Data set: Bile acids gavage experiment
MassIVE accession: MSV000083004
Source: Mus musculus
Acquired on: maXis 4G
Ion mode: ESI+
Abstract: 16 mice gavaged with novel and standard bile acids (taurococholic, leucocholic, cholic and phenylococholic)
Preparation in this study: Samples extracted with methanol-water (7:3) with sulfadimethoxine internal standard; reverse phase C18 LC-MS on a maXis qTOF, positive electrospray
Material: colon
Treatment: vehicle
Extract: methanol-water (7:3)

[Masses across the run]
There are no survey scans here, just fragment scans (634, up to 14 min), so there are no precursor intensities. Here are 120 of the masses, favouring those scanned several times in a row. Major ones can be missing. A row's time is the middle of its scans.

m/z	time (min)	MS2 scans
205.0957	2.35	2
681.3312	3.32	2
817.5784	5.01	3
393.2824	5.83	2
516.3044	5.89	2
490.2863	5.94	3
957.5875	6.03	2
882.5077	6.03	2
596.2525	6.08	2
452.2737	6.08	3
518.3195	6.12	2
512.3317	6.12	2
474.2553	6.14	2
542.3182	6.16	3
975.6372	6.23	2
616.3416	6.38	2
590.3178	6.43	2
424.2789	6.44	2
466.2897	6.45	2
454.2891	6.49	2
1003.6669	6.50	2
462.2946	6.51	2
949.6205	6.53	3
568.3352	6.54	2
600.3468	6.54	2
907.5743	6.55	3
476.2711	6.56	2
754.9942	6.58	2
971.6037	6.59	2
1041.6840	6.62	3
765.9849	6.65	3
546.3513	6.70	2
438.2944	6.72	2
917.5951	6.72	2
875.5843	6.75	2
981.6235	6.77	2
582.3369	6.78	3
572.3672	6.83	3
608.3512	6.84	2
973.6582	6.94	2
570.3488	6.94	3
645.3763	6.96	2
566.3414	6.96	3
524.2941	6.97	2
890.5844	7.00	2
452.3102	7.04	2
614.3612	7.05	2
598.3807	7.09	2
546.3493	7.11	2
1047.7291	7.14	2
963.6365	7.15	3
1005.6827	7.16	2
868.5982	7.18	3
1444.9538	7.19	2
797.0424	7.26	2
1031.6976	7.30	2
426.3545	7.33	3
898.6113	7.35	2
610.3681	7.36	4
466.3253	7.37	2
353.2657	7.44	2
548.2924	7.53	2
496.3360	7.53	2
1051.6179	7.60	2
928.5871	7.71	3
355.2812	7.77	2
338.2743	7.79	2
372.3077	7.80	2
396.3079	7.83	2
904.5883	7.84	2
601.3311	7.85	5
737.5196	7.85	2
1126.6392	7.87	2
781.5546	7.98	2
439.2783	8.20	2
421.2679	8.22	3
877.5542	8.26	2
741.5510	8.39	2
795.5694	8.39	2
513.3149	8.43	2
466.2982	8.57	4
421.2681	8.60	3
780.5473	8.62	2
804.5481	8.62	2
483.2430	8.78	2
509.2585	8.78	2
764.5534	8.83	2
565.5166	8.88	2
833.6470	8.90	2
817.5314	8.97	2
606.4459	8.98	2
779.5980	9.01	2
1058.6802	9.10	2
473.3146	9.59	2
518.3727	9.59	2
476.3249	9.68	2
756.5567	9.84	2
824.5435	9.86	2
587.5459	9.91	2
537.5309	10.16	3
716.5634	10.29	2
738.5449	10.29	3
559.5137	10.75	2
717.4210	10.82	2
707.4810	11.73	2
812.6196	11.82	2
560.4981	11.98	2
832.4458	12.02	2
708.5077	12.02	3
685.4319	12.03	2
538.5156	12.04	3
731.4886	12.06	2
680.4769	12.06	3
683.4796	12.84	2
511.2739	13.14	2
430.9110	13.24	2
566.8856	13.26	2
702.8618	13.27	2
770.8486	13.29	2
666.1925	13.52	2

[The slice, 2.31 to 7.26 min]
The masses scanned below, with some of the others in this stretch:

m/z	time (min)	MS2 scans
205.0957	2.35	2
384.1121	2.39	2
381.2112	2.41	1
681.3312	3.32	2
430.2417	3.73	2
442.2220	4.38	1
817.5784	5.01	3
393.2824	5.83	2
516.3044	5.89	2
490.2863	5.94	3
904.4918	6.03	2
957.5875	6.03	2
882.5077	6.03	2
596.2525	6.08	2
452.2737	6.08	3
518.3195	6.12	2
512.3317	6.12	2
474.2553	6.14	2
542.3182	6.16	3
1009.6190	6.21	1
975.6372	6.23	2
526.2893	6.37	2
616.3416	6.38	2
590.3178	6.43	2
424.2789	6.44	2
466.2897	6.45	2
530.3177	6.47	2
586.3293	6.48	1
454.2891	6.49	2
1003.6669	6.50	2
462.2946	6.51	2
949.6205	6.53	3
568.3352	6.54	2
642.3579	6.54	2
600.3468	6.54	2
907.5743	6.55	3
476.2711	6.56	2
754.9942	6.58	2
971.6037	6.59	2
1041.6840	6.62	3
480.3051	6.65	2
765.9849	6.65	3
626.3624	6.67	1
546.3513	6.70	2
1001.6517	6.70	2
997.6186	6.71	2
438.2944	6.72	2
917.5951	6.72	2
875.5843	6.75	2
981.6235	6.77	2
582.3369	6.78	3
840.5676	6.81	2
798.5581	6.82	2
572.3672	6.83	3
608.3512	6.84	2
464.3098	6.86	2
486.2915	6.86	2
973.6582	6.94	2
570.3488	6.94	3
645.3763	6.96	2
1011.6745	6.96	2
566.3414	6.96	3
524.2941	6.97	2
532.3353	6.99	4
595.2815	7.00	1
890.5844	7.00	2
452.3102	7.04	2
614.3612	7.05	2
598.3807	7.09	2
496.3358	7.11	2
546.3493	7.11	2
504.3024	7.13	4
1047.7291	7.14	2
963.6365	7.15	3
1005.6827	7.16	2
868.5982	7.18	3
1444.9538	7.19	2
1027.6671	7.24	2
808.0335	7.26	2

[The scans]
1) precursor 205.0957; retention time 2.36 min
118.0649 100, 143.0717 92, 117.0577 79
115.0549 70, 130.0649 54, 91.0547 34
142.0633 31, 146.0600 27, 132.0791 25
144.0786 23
Putatively Tryptophan (C11H12N2O2, [M+H]+): NC(Cc1c[nH]c2ccccc12)C(=O)O.
Assigned peaks:
  146.0600: C9H8NO+ (loss of C2H5NO)
  130.0649: C9H8N+ indolylmethyl (quinolinium)
  118.0649: C8H8N+ from *c1c[nH]c2ccccc12
  117.0577: C8H7N+•
  115.0549: C9H7+ (loss of C2H6N2O2)
  91.0547: C7H7+

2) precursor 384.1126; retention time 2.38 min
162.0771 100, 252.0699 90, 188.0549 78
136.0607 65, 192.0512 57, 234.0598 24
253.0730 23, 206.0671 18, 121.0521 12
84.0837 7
C14H17N5O8, seen as [M+H]+. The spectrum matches S-N6-succinyladenosine, O=C(O)CC(Nc1ncnc2c1ncn2C1OC(CO)C(O)C1O)C(=O)O (MSI level 2). Regioisomers cannot be ruled out by MS2.
Assigned peaks:
  234.0598: C8H12NO7+
  206.0671: C8H8N5O2+
  192.0512: C7H6N5O2+
  188.0549: C7H10NO5+
  162.0771: C7H8N5+
  121.0521: C7H7NO+•

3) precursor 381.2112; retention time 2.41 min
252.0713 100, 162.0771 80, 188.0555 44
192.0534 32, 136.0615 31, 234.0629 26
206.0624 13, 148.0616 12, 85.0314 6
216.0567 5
Small ions: 162.0771 C7H8N5+, 148.0616 C6H6N5+, 136.0615 C5H6N5+. Possible markers: 136.0615 (protonated adenine).

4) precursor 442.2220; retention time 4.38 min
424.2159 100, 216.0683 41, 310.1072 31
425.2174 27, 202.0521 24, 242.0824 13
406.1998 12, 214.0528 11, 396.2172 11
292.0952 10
Tentative composition C23H29FN5O3+.

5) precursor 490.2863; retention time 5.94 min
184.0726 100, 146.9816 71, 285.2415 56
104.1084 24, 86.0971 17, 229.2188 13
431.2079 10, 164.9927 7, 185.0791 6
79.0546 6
Ion formula C22H46NNaO7P+; adduct and structure open. Class: Glycerophospholipids.
Assigned peaks:
  285.2415: C17H33O3+
  185.0791: C7H14NaO4+
  164.9927: C2H7NaO5P+
  146.9816: C2H5NaO4P+
  86.0971: C5H12N+
  79.0546: C6H7+

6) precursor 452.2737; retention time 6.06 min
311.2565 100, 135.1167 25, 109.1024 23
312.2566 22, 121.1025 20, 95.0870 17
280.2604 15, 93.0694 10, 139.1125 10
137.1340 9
Lipid: LPE 16:1 (C21H42NO7P, [M+H]+).
Assigned peaks:
  139.1125: C9H15O+
  135.1167: C10H15+
  93.0694: C7H9+

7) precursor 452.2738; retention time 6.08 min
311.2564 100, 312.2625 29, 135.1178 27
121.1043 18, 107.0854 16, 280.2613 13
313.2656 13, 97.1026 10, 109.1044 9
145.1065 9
Level 3: LPE 16:1 | C21H42NO7P | [M+H]+.
Assigned peaks:
  107.0854: C8H11+

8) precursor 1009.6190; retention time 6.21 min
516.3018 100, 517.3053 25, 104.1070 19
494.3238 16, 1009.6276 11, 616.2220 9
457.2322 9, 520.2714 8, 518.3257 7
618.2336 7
Tentative composition C48H96N2NaO14P2+.
Assigned peaks:
  1009.6276: C48H96N2NaO14P2+ precursor
  104.1070: C5H14NO+

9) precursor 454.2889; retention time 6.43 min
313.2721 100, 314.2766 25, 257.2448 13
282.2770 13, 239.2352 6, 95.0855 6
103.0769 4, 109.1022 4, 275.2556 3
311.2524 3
Level 3: LPE 16:0 | C21H44NO7P | [M+H]+.
Assigned peaks:
  95.0855: C7H11+

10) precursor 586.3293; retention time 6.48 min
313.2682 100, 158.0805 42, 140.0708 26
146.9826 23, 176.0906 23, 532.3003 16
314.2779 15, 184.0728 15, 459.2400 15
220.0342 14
Tentative composition C26H53NO11P+. A better scan would help confirm this.

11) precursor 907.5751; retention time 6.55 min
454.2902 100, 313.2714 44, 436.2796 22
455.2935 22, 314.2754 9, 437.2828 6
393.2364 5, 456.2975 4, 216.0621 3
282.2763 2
Comes out with scan 9, and the two masses fit one molecule, C21H44NO7P, as [M+H]+ there and [2M+H]+ here. So this ion is probably C42H89N2O14P2+.

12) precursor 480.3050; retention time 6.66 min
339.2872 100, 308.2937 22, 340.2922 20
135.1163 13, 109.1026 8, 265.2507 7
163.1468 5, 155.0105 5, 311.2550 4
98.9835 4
Level 3: LPE 18:1 | C23H46NO7P | [M+H]+.
Assigned peaks:
  308.2937: C20H38NO+
  155.0105: C3H8O5P+
  135.1163: C10H15+
  98.9835: H4O4P+

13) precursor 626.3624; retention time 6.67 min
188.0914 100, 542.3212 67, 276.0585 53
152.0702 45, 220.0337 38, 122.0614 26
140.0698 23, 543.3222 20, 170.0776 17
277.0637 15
Small ions: 152.0702 C8H10NO2+.

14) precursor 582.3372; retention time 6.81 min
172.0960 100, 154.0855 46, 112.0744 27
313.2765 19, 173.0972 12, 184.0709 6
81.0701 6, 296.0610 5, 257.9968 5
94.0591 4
C27H53NO10P+; most likely C27H52NO10P as [M+H]+. No structure assigned.
Candidates for C27H52NO10P [M+H]+, with the chance of each:
  0.13 CCCCCCCCCCCCCCCC(=O)OCC(O)COP(=O)(O)OCC(NC(=O)CCCC)C(=O)O
  0.87 none of these
Assigned peaks:
  313.2765: C22H35N+•
  172.0960: C8H14NO3+
  154.0855: C8H12NO2+
  81.0701: C6H9+

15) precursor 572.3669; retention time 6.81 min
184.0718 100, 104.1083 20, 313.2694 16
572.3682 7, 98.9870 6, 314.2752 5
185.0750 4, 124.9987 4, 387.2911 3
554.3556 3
LPC 22:4, C30H54NO7P, [M+H]+; lysophosphatidylcholine by its class-specific fragments.

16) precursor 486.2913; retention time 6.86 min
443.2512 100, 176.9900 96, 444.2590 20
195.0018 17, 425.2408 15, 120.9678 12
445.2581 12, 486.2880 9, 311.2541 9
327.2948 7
Likely the lipid LPE O-18:2 (C23H46NO6P, [M+Na]+).
Assigned peaks:
  443.2512: C21H41NaO6P+ (loss of C2H5N)
  425.2408: C21H39NaO5P+ (loss of C2H7NO)
  195.0018: C3H9NaO6P+
  120.9678: C2H2O4P+

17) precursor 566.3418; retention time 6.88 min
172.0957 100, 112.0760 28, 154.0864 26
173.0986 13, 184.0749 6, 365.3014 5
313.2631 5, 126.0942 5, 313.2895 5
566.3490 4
Small ions: 154.0864 C8H12NO2+, 112.0760 C6H10NO+.

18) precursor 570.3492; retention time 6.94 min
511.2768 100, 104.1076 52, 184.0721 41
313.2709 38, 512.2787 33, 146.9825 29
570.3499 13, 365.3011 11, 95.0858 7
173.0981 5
Ion formula C28H54NNaO7P+; adduct and structure open.

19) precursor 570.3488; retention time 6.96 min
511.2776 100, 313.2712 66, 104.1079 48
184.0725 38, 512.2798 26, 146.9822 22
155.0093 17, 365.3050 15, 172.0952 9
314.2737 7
Tentatively the lipid LPC 20:2 (C28H54NO7P, [M+Na]+).
Assigned peaks:
  511.2776: C25H45NaO7P+ (loss of C3H9N)
  365.3050: C23H41O3+
  172.0952: C6H15NNaO3+
  146.9822: C2H5NaO4P+
  104.1079: C5H14NO+

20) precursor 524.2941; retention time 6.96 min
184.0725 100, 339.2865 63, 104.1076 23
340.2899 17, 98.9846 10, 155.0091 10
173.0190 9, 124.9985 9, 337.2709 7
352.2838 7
Likely the lipid LPS 18:1 (C24H46NO9P, [M+H]+). A better scan would help confirm this.
Assigned peaks:
  352.2838: C21H38NO3+
  184.0725: C5H15NO4P+
  104.1076: C5H14NO+
  98.9846: H4O4P+

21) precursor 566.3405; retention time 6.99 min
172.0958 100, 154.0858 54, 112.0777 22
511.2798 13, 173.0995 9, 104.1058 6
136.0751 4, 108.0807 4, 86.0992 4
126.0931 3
Tentatively the lipid PE 22:1;O (C27H52NO9P, [M+H]+). The call may need more than this one scan.
Assigned peaks:
  172.0958: C8H14NO3+
  154.0858: C8H12NO2+

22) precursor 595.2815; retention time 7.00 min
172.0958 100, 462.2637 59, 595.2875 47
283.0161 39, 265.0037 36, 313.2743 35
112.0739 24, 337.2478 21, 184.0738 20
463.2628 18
Ion formula C25H49NaO12P+; adduct and structure open. A better scan would help confirm this.

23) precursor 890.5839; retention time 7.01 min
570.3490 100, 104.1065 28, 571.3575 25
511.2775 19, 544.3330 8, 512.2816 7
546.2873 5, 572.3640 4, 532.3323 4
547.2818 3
Tentative composition C50H85NO10P+.

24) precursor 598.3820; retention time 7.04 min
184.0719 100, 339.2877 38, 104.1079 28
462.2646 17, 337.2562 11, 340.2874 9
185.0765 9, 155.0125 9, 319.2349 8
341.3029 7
lysophosphatidylcholine; LPC 24:5; C32H56NO7P; [M+H]+.
Assigned peaks:
  104.1079: C5H14NO+

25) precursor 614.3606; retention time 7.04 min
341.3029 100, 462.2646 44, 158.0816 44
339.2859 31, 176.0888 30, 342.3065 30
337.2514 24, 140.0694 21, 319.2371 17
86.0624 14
Tentative composition C28H57NO11P+. This ion alone may not settle the call.

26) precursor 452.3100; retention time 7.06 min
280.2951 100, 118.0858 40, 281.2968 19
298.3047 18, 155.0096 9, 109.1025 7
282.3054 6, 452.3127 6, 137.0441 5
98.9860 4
Ion formula C22H47NO6P+; adduct and structure open. A better scan would help confirm this.

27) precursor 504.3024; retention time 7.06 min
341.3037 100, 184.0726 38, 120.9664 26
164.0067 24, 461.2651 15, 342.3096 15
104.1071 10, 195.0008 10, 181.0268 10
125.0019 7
Likely the lipid LPE 18:0 (C23H48NO7P, [M+Na]+).
Assigned peaks:
  461.2651: C21H43NaO7P+ (loss of C2H5N)
  341.3037: C21H41O3+
  104.1071: C5H14NO+

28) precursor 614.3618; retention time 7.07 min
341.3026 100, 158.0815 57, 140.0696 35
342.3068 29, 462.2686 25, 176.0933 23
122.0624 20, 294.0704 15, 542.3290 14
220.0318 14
Tentative composition C28H57NO11P+. This ion alone may not settle the call.

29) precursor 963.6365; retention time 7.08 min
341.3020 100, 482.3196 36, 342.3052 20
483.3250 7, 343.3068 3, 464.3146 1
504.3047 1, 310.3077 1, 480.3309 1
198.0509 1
Appears at about the same time as scan 27, and the two masses fit one molecule, C23H48NO7P, as [M+Na]+ there and [2M+H]+ here. So this ion is probably C46H97N2O14P2+.

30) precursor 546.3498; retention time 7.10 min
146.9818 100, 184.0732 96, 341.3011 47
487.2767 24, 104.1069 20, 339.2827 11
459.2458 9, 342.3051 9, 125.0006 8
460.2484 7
Ion formula C26H54NNaO7P+; adduct and structure open.
Assigned peaks:
  146.9818: C2H5NaO4P+
  104.1069: C5H14NO+

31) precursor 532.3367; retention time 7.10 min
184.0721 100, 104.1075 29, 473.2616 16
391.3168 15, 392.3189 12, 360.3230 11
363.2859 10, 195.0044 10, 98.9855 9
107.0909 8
Ion formula C27H51NO7P+; adduct and structure open. Class: Glycerophospholipids.
Assigned peaks:
  195.0044: C5H8O6P+
  104.1075: C5H14NO+

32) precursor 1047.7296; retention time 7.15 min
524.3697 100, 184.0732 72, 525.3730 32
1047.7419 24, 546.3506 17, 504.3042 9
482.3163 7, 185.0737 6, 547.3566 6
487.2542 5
Tentative composition C52H109N2O14P2+. Much of the strong signal is not assigned to this ion.

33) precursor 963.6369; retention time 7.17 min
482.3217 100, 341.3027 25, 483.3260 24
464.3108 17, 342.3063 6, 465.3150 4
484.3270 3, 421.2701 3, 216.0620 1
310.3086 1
Elutes with scan 27, and together they fit one molecule, C23H48NO7P, as [M+Na]+ there and [2M+H]+ here. That would make the ion C46H97N2O14P2+.

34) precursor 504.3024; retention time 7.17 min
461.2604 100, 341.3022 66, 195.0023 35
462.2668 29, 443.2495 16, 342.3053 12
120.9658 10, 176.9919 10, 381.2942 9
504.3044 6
Ion formula C23H48NNaO7P+; adduct and structure open. A better scan would help confirm this.

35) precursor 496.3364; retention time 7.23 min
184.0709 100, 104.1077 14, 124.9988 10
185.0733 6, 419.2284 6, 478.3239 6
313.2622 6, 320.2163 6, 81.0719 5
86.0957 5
Ion formula C24H51NO7P+; adduct and structure open. A better scan would help confirm this.

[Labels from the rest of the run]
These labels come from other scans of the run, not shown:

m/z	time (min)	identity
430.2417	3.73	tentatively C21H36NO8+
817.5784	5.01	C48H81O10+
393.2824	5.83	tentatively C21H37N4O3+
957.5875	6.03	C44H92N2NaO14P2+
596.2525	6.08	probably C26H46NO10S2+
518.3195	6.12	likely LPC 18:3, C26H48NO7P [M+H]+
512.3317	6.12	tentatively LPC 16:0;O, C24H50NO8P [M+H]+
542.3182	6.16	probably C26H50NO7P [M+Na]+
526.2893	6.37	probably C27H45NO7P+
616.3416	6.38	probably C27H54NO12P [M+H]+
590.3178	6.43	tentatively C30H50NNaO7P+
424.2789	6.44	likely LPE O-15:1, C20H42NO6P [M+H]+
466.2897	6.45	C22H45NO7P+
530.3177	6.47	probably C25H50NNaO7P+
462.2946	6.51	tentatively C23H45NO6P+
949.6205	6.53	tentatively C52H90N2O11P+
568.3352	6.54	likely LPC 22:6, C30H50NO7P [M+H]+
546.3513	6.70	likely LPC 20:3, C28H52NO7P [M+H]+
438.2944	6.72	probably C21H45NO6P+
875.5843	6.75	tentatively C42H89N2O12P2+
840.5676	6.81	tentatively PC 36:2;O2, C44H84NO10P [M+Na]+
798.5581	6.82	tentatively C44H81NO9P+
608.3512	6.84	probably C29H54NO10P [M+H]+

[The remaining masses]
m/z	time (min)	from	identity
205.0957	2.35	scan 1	putatively Tryptophan, C11H12N2O2 [M+H]+
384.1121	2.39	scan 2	putatively S-N6-succinyladenosine, C14H17N5O8 [M+H]+
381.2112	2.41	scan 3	unlabelled
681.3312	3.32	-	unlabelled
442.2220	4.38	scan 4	tentatively C23H29FN5O3+
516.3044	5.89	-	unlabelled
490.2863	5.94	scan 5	C22H46NNaO7P+
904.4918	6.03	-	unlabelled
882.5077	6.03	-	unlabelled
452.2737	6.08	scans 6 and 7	LPE 16:1, C21H42NO7P [M+H]+
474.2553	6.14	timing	probably [M+Na]+ of the molecule that gives 452.2737 (LPE 16:1)
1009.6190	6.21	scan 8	tentatively C48H96N2NaO14P2+
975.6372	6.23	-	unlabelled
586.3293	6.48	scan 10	tentatively C26H53NO11P+
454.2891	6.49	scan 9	LPE 16:0, C21H44NO7P [M+H]+
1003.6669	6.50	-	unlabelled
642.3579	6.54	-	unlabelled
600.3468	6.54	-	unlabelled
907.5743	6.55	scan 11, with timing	probably [2M+H]+ of the molecule that gives 454.2891 (LPE 16:0)
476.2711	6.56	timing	probably [M+Na]+ of the molecule that gives 454.2891 (LPE 16:0)
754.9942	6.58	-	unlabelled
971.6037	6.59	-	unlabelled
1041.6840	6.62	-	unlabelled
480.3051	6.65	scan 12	LPE 18:1, C23H46NO7P [M+H]+
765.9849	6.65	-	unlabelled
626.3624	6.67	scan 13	unlabelled
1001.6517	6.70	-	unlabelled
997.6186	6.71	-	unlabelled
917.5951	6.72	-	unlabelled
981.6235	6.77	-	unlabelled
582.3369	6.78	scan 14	probably C27H52NO10P [M+H]+
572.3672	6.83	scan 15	LPC 22:4, C30H54NO7P [M+H]+
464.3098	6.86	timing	probably [M+H]+ of the molecule that gives 486.2915 (likely LPE O-18:2)
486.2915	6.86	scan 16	likely LPE O-18:2, C23H46NO6P [M+Na]+
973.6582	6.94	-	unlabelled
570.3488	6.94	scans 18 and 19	tentatively LPC 20:2, C28H54NO7P [M+Na]+
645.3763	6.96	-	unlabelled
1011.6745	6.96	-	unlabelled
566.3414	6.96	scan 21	tentatively PE 22:1;O, C27H52NO9P [M+H]+
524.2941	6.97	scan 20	likely LPS 18:1, C24H46NO9P [M+H]+
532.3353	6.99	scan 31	C27H51NO7P+
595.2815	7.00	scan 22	probably C25H49NaO12P+
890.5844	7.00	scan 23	tentatively C50H85NO10P+
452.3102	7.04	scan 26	probably C22H47NO6P+
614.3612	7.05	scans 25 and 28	tentatively C28H57NO11P+
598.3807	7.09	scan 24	LPC 24:5, C32H56NO7P [M+H]+
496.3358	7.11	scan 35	probably C24H51NO7P+
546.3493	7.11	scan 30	C26H54NNaO7P+
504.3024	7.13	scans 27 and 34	likely LPE 18:0, C23H48NO7P [M+Na]+
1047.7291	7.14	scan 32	tentatively C52H109N2O14P2+ (the spectrum may be mixed)
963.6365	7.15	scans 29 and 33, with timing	probably [2M+H]+ of the molecule that gives 504.3024 (likely LPE 18:0)
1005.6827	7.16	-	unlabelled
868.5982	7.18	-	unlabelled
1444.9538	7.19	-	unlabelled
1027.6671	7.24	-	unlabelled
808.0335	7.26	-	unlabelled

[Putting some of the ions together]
- At 6.08 min, 2 masses probably come from one molecule, LPE 16:1 (C21H42NO7P): 452.2737 [M+H]+ and 474.2553 [M+Na]+.
- At 6.49 min, 3 masses probably come from one molecule, LPE 16:0 (C21H44NO7P): 454.2891 [M+H]+, 476.2711 [M+Na]+ and 907.5743 [2M+H]+.
- At 6.86 min, 2 masses probably come from one molecule, likely LPE O-18:2 (C23H46NO6P): 486.2915 [M+Na]+ and 464.3098 [M+H]+.
- At 7.13 min, 2 masses probably come from one molecule, likely LPE 18:0 (C23H48NO7P): 504.3024 [M+Na]+ and 963.6365 [2M+H]+.